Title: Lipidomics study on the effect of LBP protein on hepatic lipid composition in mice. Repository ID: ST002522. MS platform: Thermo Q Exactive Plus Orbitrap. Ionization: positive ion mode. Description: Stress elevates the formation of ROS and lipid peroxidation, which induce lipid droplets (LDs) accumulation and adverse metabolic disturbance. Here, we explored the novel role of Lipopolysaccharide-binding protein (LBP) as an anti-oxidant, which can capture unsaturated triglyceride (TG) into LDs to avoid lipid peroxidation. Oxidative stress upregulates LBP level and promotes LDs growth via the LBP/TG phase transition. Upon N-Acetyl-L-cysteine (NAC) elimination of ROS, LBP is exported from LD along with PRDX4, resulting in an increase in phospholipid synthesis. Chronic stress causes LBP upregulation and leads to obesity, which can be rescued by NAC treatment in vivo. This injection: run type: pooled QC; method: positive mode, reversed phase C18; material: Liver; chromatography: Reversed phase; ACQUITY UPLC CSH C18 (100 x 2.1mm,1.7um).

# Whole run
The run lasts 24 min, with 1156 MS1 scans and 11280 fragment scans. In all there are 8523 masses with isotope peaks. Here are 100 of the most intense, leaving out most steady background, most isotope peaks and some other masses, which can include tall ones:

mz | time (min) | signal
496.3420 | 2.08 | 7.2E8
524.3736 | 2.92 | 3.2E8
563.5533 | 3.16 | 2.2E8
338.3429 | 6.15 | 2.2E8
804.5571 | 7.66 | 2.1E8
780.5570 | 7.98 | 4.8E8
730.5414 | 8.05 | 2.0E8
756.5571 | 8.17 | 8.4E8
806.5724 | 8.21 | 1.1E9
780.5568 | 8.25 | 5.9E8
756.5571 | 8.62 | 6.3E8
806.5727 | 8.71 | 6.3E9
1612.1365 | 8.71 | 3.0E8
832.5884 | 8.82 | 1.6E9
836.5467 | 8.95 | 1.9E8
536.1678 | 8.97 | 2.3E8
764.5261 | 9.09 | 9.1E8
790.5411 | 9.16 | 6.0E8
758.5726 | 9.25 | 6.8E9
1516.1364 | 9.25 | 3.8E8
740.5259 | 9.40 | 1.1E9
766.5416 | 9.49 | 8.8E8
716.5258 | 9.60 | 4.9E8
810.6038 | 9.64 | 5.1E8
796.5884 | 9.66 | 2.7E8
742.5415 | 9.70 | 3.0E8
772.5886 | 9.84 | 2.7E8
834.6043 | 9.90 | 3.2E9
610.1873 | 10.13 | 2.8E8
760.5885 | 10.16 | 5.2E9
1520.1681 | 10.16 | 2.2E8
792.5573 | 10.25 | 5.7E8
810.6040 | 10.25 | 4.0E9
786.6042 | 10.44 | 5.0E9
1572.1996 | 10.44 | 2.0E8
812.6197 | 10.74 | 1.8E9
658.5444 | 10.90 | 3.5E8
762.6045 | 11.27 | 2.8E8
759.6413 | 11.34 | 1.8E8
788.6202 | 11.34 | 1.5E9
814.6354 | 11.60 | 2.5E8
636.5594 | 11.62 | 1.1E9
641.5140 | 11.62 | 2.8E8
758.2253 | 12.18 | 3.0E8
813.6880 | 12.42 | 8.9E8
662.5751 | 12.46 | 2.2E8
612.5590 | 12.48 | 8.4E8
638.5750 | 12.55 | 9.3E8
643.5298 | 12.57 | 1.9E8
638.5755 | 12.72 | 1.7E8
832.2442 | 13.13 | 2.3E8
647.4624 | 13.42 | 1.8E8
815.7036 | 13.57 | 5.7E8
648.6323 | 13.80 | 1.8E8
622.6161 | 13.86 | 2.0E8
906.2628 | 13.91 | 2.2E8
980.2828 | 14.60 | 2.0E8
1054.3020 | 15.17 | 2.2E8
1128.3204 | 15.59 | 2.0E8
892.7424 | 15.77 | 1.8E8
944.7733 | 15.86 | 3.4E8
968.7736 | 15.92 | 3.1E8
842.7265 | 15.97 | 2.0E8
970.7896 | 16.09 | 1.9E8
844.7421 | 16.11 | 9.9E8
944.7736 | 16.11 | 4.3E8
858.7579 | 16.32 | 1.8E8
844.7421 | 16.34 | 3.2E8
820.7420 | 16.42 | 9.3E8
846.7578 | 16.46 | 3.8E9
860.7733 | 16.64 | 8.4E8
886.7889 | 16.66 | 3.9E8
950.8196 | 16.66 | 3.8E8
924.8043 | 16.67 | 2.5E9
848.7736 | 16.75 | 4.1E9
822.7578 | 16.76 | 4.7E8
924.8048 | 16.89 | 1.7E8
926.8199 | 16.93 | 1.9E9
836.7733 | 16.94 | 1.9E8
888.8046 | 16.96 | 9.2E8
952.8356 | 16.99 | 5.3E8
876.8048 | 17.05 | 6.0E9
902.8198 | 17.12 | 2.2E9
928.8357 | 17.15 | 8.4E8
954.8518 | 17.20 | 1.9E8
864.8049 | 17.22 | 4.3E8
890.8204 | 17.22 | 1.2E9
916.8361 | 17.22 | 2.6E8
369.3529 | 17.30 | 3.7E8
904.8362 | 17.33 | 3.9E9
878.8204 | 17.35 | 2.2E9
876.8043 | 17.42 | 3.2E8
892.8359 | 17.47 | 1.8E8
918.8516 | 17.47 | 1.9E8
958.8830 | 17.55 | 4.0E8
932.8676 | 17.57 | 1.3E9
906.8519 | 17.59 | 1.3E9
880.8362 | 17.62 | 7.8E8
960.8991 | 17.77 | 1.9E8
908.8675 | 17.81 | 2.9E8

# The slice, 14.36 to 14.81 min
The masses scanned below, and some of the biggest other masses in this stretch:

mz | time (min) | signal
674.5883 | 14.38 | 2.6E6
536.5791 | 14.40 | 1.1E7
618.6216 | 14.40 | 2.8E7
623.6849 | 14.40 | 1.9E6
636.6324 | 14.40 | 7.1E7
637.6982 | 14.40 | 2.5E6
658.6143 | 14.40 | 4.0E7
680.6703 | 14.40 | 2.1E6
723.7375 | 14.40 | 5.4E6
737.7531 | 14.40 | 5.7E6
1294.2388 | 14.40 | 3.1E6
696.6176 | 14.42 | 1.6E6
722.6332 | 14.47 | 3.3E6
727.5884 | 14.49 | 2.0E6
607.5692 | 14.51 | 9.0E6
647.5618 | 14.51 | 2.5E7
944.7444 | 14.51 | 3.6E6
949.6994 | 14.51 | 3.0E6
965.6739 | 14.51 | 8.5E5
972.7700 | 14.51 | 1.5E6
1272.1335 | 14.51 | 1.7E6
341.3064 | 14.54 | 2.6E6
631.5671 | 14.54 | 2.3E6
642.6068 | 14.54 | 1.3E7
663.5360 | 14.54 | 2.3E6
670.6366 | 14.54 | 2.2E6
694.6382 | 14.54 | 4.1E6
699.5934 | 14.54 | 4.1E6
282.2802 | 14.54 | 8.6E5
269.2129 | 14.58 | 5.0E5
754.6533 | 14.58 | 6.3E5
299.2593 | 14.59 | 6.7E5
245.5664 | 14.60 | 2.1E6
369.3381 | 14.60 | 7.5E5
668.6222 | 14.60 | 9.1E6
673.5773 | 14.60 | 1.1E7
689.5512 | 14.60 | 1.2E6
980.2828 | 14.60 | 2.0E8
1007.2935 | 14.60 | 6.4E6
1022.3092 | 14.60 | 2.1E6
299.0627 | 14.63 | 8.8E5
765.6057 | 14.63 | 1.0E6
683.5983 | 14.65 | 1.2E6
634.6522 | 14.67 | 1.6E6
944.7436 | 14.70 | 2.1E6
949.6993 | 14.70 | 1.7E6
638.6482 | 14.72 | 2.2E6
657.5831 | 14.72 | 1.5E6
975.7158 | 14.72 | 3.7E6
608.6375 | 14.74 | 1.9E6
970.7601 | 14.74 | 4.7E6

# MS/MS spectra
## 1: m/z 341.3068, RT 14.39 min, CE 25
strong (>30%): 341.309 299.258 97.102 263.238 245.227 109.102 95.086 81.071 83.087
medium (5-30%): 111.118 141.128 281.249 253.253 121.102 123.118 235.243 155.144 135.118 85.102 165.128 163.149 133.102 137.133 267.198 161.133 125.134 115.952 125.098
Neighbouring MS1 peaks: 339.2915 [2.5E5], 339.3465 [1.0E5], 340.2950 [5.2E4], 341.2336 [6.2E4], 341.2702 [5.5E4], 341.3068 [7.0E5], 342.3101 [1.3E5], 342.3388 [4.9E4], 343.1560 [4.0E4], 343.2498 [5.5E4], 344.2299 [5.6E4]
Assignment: Likely formula C21H40O3 ([M+H]+, ion C21H41O3+).
Fragment ions:
- 341.309 C21H41O3+ precursor
- 281.249 C18H33O2+ (loss of C3H8O)
- 235.243 C17H31+
- 165.128 C11H17O+
- 163.149 C12H19+
- 161.133 C12H17+
- 155.144 C10H19O+
- 141.128 C9H17O+
- 137.133 C10H17+
- 135.118 C10H15+
- 133.102 C10H13+
- 125.134 C9H17+
- 125.098 C8H13O+
- 123.118 C9H15+
- 111.118 C8H15+
- 109.102 C8H13+
- 97.102 C7H13+
- 95.086 C7H11+
- 85.102 C6H13+
- 83.087 C6H11+
- 81.071 C6H9+

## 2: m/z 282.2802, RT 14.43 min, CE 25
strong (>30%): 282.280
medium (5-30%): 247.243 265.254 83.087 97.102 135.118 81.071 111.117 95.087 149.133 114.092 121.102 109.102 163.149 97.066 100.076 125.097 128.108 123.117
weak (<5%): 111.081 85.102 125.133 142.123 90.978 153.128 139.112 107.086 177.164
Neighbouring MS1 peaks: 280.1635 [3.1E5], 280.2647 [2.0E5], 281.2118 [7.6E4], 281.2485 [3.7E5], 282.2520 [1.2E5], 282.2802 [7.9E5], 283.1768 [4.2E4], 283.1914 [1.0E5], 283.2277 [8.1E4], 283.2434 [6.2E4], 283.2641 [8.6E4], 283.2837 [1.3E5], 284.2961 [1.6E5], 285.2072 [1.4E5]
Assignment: Composition C18H36NO+; not identified further. May be an in-source fragment.
Fragment ions:
- 282.280 C18H36NO+ precursor
- 153.128 C10H17O+
- 149.133 C11H17+
- 142.123 C8H16NO+
- 139.112 C9H15O+
- 135.118 C10H15+
- 128.108 C7H14NO+
- 125.133 C9H17+
- 125.097 C8H13O+
- 123.117 C9H15+
- 114.092 C6H12NO+
- 111.117 C8H15+
- 111.081 C7H11O+
- 109.102 C8H13+
- 107.086 C8H11+
- 100.076 C5H10NO+
- 97.102 C7H13+
- 97.066 C6H9O+
- 95.087 C7H11+
- 85.102 C6H13+
- 83.087 C6H11+
- 81.071 C6H9+

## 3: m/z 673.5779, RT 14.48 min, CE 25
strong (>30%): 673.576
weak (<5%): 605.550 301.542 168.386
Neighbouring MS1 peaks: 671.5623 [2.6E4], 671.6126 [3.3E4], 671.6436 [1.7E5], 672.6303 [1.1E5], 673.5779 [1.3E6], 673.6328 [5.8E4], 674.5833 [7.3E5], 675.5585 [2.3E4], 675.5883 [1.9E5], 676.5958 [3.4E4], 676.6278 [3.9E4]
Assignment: Ion formula probably C41H78NaO5+. This scan alone may not settle the call.

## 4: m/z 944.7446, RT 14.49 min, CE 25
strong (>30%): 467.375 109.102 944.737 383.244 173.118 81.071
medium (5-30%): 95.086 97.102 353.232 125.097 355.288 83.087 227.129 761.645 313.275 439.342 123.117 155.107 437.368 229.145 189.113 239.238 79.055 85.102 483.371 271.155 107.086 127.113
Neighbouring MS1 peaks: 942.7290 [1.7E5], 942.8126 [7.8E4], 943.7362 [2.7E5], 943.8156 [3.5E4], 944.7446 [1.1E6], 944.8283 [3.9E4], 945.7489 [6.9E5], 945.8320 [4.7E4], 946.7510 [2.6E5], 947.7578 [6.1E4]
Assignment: Low-mass fragments fit 127.113 C8H15O+, 123.117 C9H15+, 109.102 C8H13+, 107.086 C8H11+, 97.102 C7H13+, 95.086 C7H11+, 85.102 C6H13+, 83.087 C6H11+, 81.071 C6H9+, 79.055 C6H7+.

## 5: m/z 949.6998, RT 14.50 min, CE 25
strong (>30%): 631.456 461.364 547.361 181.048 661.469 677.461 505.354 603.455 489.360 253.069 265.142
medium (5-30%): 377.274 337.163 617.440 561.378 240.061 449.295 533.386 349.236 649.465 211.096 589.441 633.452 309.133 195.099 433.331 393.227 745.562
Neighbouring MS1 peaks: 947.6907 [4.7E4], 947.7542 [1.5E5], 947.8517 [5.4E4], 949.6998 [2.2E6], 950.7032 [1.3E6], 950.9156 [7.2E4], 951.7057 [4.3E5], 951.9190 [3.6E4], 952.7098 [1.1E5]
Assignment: No annotation.

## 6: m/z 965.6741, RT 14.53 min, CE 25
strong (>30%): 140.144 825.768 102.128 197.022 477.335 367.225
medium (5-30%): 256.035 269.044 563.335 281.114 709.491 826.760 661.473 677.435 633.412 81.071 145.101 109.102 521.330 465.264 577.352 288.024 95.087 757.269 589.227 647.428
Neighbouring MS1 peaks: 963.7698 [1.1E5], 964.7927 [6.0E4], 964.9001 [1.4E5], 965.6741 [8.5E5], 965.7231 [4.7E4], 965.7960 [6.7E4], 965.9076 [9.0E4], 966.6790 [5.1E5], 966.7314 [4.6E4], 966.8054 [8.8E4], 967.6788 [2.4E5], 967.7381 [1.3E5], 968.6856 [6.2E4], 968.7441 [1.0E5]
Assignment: Low-mass fragments fit 140.144 C9H18N+, 109.102 C8H13+, 102.128 C6H16N+, 95.087 C7H11+, 81.071 C6H9+.

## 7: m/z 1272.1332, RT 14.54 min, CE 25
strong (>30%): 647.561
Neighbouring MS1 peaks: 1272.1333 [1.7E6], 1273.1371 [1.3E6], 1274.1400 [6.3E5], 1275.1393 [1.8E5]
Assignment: Ion formula probably C78H152NaO10+. Much of the strong signal is not assigned to this ion.

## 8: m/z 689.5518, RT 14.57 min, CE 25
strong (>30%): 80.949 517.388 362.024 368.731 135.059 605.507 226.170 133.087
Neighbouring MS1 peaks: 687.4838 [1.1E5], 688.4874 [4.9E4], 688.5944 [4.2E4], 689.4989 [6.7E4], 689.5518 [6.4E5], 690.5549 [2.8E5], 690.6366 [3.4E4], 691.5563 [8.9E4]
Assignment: Appears at about the same time as scan 3, and together they fit one molecule, C41H78O5, as [M+Na]+ there and [M+K]+ here. The ion is then C41H78KO5+.

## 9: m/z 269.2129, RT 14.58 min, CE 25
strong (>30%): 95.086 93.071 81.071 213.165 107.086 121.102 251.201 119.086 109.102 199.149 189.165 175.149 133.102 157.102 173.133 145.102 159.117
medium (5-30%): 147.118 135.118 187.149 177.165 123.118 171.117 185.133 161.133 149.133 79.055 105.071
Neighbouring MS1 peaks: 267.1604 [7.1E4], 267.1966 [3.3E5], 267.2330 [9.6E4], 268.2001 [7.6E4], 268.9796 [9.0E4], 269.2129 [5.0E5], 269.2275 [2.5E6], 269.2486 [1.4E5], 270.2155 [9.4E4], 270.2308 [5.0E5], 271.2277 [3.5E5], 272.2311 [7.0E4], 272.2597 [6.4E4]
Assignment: Ion formula probably C16H29O3+. The spectrum may be mixed.
Fragment ions:
- 199.149 C15H19+
- 189.165 C14H21+
- 185.133 C14H17+
- 177.165 C13H21+ (loss of C3H8O3)
- 175.149 C13H19+
- 173.133 C13H17+
- 149.133 C11H17+
- 147.118 C11H15+
- 145.102 C11H13+
- 135.118 C10H15+
- 133.102 C10H13+
- 123.118 C9H15+
- 119.086 C9H11+
- 109.102 C8H13+
- 107.086 C8H11+
- 105.071 C8H9+
- 95.086 C7H11+
- 93.071 C7H9+
- 81.071 C6H9+
- 79.055 C6H7+

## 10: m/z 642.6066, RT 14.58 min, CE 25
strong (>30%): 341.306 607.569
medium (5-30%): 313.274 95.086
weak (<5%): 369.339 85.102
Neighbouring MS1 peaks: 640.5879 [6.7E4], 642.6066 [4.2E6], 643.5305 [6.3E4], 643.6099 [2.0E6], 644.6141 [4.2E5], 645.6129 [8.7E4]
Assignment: Fragments are those of a diacylglycerol. Mass fits DG 18:0_18:0, C39H76O5, as [M+NH4]+. Branching and the place of the chain on the backbone are not determined.
Fragment ions:
- 607.569 C39H75O4+ (loss of H2O + NH3)
- 369.339 C23H45O3+
- 95.086 C7H11+
- 85.102 C6H13+

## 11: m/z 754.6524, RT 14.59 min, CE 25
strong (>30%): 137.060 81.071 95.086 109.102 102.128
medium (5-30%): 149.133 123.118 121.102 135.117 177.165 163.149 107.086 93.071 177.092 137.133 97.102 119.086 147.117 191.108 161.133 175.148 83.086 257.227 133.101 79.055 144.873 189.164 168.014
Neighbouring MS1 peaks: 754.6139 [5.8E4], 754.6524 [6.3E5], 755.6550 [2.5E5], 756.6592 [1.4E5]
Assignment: Low-mass fragments fit 149.133 C11H17+, 137.133 C10H17+, 123.118 C9H15+, 119.086 C9H11+, 109.102 C8H13+, 107.086 C8H11+, 102.128 C6H16N+, 97.102 C7H13+, 95.086 C7H11+, 93.071 C7H9+, 83.086 C6H11+, 81.071 C6H9+, 79.055 C6H7+.

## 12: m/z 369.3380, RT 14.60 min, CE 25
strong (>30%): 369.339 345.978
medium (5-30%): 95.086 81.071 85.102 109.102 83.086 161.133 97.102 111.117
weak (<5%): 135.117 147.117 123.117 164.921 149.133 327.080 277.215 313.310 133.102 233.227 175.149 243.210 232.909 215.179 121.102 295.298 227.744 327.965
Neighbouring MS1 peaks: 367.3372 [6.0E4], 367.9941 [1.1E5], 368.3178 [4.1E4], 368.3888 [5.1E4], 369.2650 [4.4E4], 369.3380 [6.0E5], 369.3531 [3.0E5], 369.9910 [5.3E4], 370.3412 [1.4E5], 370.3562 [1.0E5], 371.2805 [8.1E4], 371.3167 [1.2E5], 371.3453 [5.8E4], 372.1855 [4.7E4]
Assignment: Ion formula probably C23H45O3+.
Fragment ions:
- 369.339 C23H45O3+ precursor
- 175.149 C13H19+
- 161.133 C12H17+
- 149.133 C11H17+
- 135.117 C10H15+
- 133.102 C10H13+
- 123.117 C9H15+
- 111.117 C8H15+
- 109.102 C8H13+
- 97.102 C7H13+
- 95.086 C7H11+
- 85.102 C6H13+
- 83.086 C6H11+
- 81.071 C6H9+

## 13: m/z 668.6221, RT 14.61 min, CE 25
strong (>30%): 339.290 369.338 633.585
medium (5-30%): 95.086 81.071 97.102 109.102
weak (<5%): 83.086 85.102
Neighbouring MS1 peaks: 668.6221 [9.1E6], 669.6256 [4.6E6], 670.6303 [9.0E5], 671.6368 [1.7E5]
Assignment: Elutes with scan 3, and the two masses fit one molecule, C41H78O5, as [M+Na]+ there and [M+NH4]+ here. diacylglycerol; DG 18:1_20:0; C41H78O5; [M+NH4]+.
Fragment ions:
- 633.585 C41H77O4+ (loss of H2O + NH3)
- 109.102 C8H13+
- 97.102 C7H13+
- 95.086 C7H11+
- 85.102 C6H13+
- 83.086 C6H11+
- 81.071 C6H9+

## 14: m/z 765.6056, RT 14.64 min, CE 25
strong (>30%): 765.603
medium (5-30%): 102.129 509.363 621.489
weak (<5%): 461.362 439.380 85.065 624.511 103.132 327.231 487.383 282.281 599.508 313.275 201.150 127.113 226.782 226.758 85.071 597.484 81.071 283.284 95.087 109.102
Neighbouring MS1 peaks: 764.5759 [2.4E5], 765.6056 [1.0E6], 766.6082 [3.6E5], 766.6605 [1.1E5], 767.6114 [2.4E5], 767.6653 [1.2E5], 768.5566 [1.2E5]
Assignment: Composition C47H82NaO6+; not identified further. Class: Glycerolipids. This ion alone may not settle the call.
Fragment ions:
- 765.603 C47H82NaO6+ precursor
- 621.489 C39H66NaO4+
- 509.363 C31H50NaO4+
- 487.383 C31H51O4+
- 461.362 C27H50NaO4+
- 439.380 C25H52NaO4+
- 327.231 C20H32NaO2+
- 313.275 C19H37O3+
- 201.150 C11H21O3+
- 127.113 C8H15O+
- 109.102 C8H13+
- 95.087 C7H11+
- 85.065 C5H9O+
- 81.071 C6H9+

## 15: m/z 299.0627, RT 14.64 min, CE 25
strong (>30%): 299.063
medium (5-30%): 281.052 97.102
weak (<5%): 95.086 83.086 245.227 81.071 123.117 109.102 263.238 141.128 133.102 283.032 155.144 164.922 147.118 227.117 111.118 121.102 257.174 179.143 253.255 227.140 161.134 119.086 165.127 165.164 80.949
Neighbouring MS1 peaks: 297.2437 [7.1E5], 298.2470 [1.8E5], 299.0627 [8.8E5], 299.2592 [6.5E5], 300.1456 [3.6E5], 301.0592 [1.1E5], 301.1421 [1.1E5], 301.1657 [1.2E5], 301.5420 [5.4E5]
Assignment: Low-mass fragments fit 119.086 C9H11+, 97.102 C7H13+, 95.086 C7H11+, 83.086 C6H11+, 81.071 C6H9+.

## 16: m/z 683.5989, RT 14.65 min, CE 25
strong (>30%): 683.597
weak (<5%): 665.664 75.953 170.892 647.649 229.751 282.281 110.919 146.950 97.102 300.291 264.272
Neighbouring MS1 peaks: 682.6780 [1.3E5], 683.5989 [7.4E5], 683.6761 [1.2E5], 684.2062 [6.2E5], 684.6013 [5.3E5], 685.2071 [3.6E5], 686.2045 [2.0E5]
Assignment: Reads as inorganic or metal-containing ion.

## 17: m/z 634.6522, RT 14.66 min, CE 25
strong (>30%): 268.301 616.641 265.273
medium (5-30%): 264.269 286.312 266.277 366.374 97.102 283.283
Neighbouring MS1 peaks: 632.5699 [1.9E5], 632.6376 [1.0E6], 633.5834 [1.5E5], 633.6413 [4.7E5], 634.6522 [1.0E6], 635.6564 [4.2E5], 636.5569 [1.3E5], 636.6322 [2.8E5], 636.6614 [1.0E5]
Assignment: Ion formula probably C42H84NO2+. This ion alone may not settle the call.

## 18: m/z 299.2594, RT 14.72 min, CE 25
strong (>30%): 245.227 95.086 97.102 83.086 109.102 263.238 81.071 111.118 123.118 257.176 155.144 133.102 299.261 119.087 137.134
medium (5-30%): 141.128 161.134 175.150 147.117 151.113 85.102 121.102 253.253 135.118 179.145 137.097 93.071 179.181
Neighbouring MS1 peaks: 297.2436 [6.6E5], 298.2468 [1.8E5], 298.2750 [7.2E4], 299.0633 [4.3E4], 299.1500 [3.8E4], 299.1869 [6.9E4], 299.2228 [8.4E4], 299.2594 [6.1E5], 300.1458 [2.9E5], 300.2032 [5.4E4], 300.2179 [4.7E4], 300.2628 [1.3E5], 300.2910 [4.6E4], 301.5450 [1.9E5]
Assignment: Likely formula C18H34O3 ([M+H]+, ion C18H35O3+).
Fragment ions:
- 299.261 C18H35O3+ precursor
- 179.181 C13H23+
- 161.134 C12H17+
- 155.144 C10H19O+
- 151.113 C10H15O+
- 147.117 C11H15+
- 141.128 C9H17O+
- 137.134 C10H17+
- 137.097 C9H13O+
- 135.118 C10H15+
- 133.102 C10H13+
- 123.118 C9H15+
- 119.087 C9H11+
- 111.118 C8H15+
- 109.102 C8H13+
- 97.102 C7H13+
- 95.086 C7H11+
- 93.071 C7H9+
- 85.102 C6H13+
- 83.086 C6H11+
- 81.071 C6H9+
Structure candidates for C18H34O3 [M+H]+, most likely first:
- FA 18:1+1O, CCCCCCCCC1OC1CCCCCCCC(=O)O, p=0.11
- 10-Oxooctadecanoic acid, CCCCCCCCC(=O)CCCCCCCCC(=O)O, p=0.05
- 12-Oxooctadecanoic acid, CCCCCCC(=O)CCCCCCCCCCC(=O)O, p=0.04
- none of these, p=0.80

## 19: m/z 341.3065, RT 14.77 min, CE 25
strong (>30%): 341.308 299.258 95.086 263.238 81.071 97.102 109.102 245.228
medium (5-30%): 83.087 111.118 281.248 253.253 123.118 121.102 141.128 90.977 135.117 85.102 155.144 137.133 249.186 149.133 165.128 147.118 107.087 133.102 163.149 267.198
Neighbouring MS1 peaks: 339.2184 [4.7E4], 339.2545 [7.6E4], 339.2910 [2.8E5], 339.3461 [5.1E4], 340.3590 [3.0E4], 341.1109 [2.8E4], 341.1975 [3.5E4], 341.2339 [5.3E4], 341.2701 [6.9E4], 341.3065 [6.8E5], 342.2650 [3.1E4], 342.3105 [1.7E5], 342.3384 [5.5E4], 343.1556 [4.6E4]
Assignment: Likely formula C21H40O3 ([M+H]+, ion C21H41O3+).
Fragment ions:
- 341.308 C21H41O3+ precursor
- 245.228 C18H29+
- 165.128 C11H17O+
- 163.149 C12H19+
- 155.144 C10H19O+
- 149.133 C11H17+
- 147.118 C11H15+
- 141.128 C9H17O+
- 137.133 C10H17+
- 135.117 C10H15+
- 133.102 C10H13+
- 123.118 C9H15+
- 111.118 C8H15+
- 109.102 C8H13+
- 107.087 C8H11+
- 97.102 C7H13+
- 95.086 C7H11+
- 85.102 C6H13+
- 83.087 C6H11+
- 81.071 C6H9+

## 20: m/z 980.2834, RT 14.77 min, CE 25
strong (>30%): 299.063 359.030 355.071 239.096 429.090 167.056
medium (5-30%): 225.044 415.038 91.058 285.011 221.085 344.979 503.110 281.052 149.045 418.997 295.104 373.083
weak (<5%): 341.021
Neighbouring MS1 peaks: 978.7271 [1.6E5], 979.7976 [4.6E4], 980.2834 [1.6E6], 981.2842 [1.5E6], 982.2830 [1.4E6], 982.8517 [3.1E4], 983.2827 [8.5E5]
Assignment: Reads as siloxane background ion.

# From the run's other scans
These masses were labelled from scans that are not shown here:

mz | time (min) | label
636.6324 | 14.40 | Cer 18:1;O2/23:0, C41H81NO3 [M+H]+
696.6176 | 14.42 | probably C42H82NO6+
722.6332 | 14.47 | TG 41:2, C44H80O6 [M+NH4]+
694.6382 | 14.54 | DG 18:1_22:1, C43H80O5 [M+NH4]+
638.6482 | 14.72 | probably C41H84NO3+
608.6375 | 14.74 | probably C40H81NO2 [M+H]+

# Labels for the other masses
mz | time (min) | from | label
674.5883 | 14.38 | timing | probably [M+K]+ of the molecule that gives 636.6324 (Cer 18:1;O2/23:0)
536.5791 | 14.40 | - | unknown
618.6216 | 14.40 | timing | probably [M+H-H2O]+ of the molecule that gives 636.6324 (Cer 18:1;O2/23:0)
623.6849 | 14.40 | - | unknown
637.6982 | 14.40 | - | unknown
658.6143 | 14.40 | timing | probably [M+Na]+ of the molecule that gives 636.6324 (Cer 18:1;O2/23:0)
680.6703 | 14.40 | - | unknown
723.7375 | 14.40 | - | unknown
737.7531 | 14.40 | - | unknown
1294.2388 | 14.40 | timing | probably [2M+Na]+ of the molecule that gives 636.6324 (Cer 18:1;O2/23:0)
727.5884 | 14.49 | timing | probably [M+Na]+ of the molecule that gives 722.6332 (TG 41:2)
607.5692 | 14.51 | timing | probably [M+H-H2O]+ of the molecule that gives 642.6068 (DG 18:0_18:0)
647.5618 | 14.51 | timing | probably [M+Na]+ of the molecule that gives 642.6068 (DG 18:0_18:0)
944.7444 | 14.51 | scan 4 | unknown
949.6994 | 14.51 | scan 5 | unknown
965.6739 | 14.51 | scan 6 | unknown
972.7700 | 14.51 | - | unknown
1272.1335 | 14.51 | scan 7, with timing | probably [2M+Na]+ of the molecule that gives 642.6068 (DG 18:0_18:0)
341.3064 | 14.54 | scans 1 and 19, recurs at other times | probably C21H40O3 [M+H]+ (perhaps background, or a peak's tail)
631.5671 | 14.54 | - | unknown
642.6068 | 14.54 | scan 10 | DG 18:0_18:0, C39H76O5 [M+NH4]+
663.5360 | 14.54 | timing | probably [M+K]+ of the molecule that gives 642.6068 (DG 18:0_18:0)
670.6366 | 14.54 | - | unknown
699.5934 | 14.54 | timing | probably [M+Na]+ of the molecule that gives 694.6382 (DG 18:1_22:1)
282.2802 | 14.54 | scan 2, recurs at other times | C18H36NO+ (perhaps background, or a peak's tail)
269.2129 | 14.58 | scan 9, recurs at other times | tentatively C16H29O3+ (the spectrum may be mixed) (perhaps background, or a peak's tail)
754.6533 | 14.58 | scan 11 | unknown
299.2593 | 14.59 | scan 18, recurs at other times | probably C18H34O3 [M+H]+ (perhaps background, or a peak's tail)
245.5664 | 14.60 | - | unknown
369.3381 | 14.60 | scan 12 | tentatively C23H45O3+
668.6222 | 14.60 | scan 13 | DG 18:1_20:0, C41H78O5 [M+NH4]+
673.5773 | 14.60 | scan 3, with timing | probably [M+Na]+ of the molecule that gives 668.6222 (DG 18:1_20:0)
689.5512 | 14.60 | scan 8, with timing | probably [M+K]+ of the molecule that gives 668.6222 (DG 18:1_20:0)
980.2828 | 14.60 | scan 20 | probably a siloxane background ion
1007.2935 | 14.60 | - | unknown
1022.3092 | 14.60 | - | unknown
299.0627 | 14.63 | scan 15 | unknown
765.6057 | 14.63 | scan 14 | probably C47H82NaO6+
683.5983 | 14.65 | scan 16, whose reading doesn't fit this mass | unknown
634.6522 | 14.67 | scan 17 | tentatively C42H84NO2+
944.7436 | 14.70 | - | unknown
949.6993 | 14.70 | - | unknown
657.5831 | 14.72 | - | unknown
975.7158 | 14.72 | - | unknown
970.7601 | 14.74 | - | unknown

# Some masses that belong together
- At 14.40 min, 5 masses probably come from one molecule, Cer 18:1;O2/23:0 (C41H81NO3): 636.6324 [M+H]+, 658.6143 [M+Na]+, 674.5883 [M+K]+, 618.6216 [M+H-H2O]+ and 1294.2388 [2M+Na]+.
- At 14.47 min, 2 masses probably come from one molecule, TG 41:2 (C44H80O6): 722.6332 [M+NH4]+ and 727.5884 [M+Na]+.
- At 14.54 min, 5 masses probably come from one molecule, DG 18:0_18:0 (C39H76O5): 642.6068 [M+NH4]+, 647.5618 [M+Na]+, 663.5360 [M+K]+, 607.5692 [M+H-H2O]+ and 1272.1335 [2M+Na]+.
- At 14.54 min, 2 masses probably come from one molecule, DG 18:1_22:1 (C43H80O5): 694.6382 [M+NH4]+ and 699.5934 [M+Na]+.
- At 14.60 min, 3 masses probably come from one molecule, DG 18:1_20:0 (C41H78O5): 668.6222 [M+NH4]+, 673.5773 [M+Na]+ and 689.5512 [M+K]+.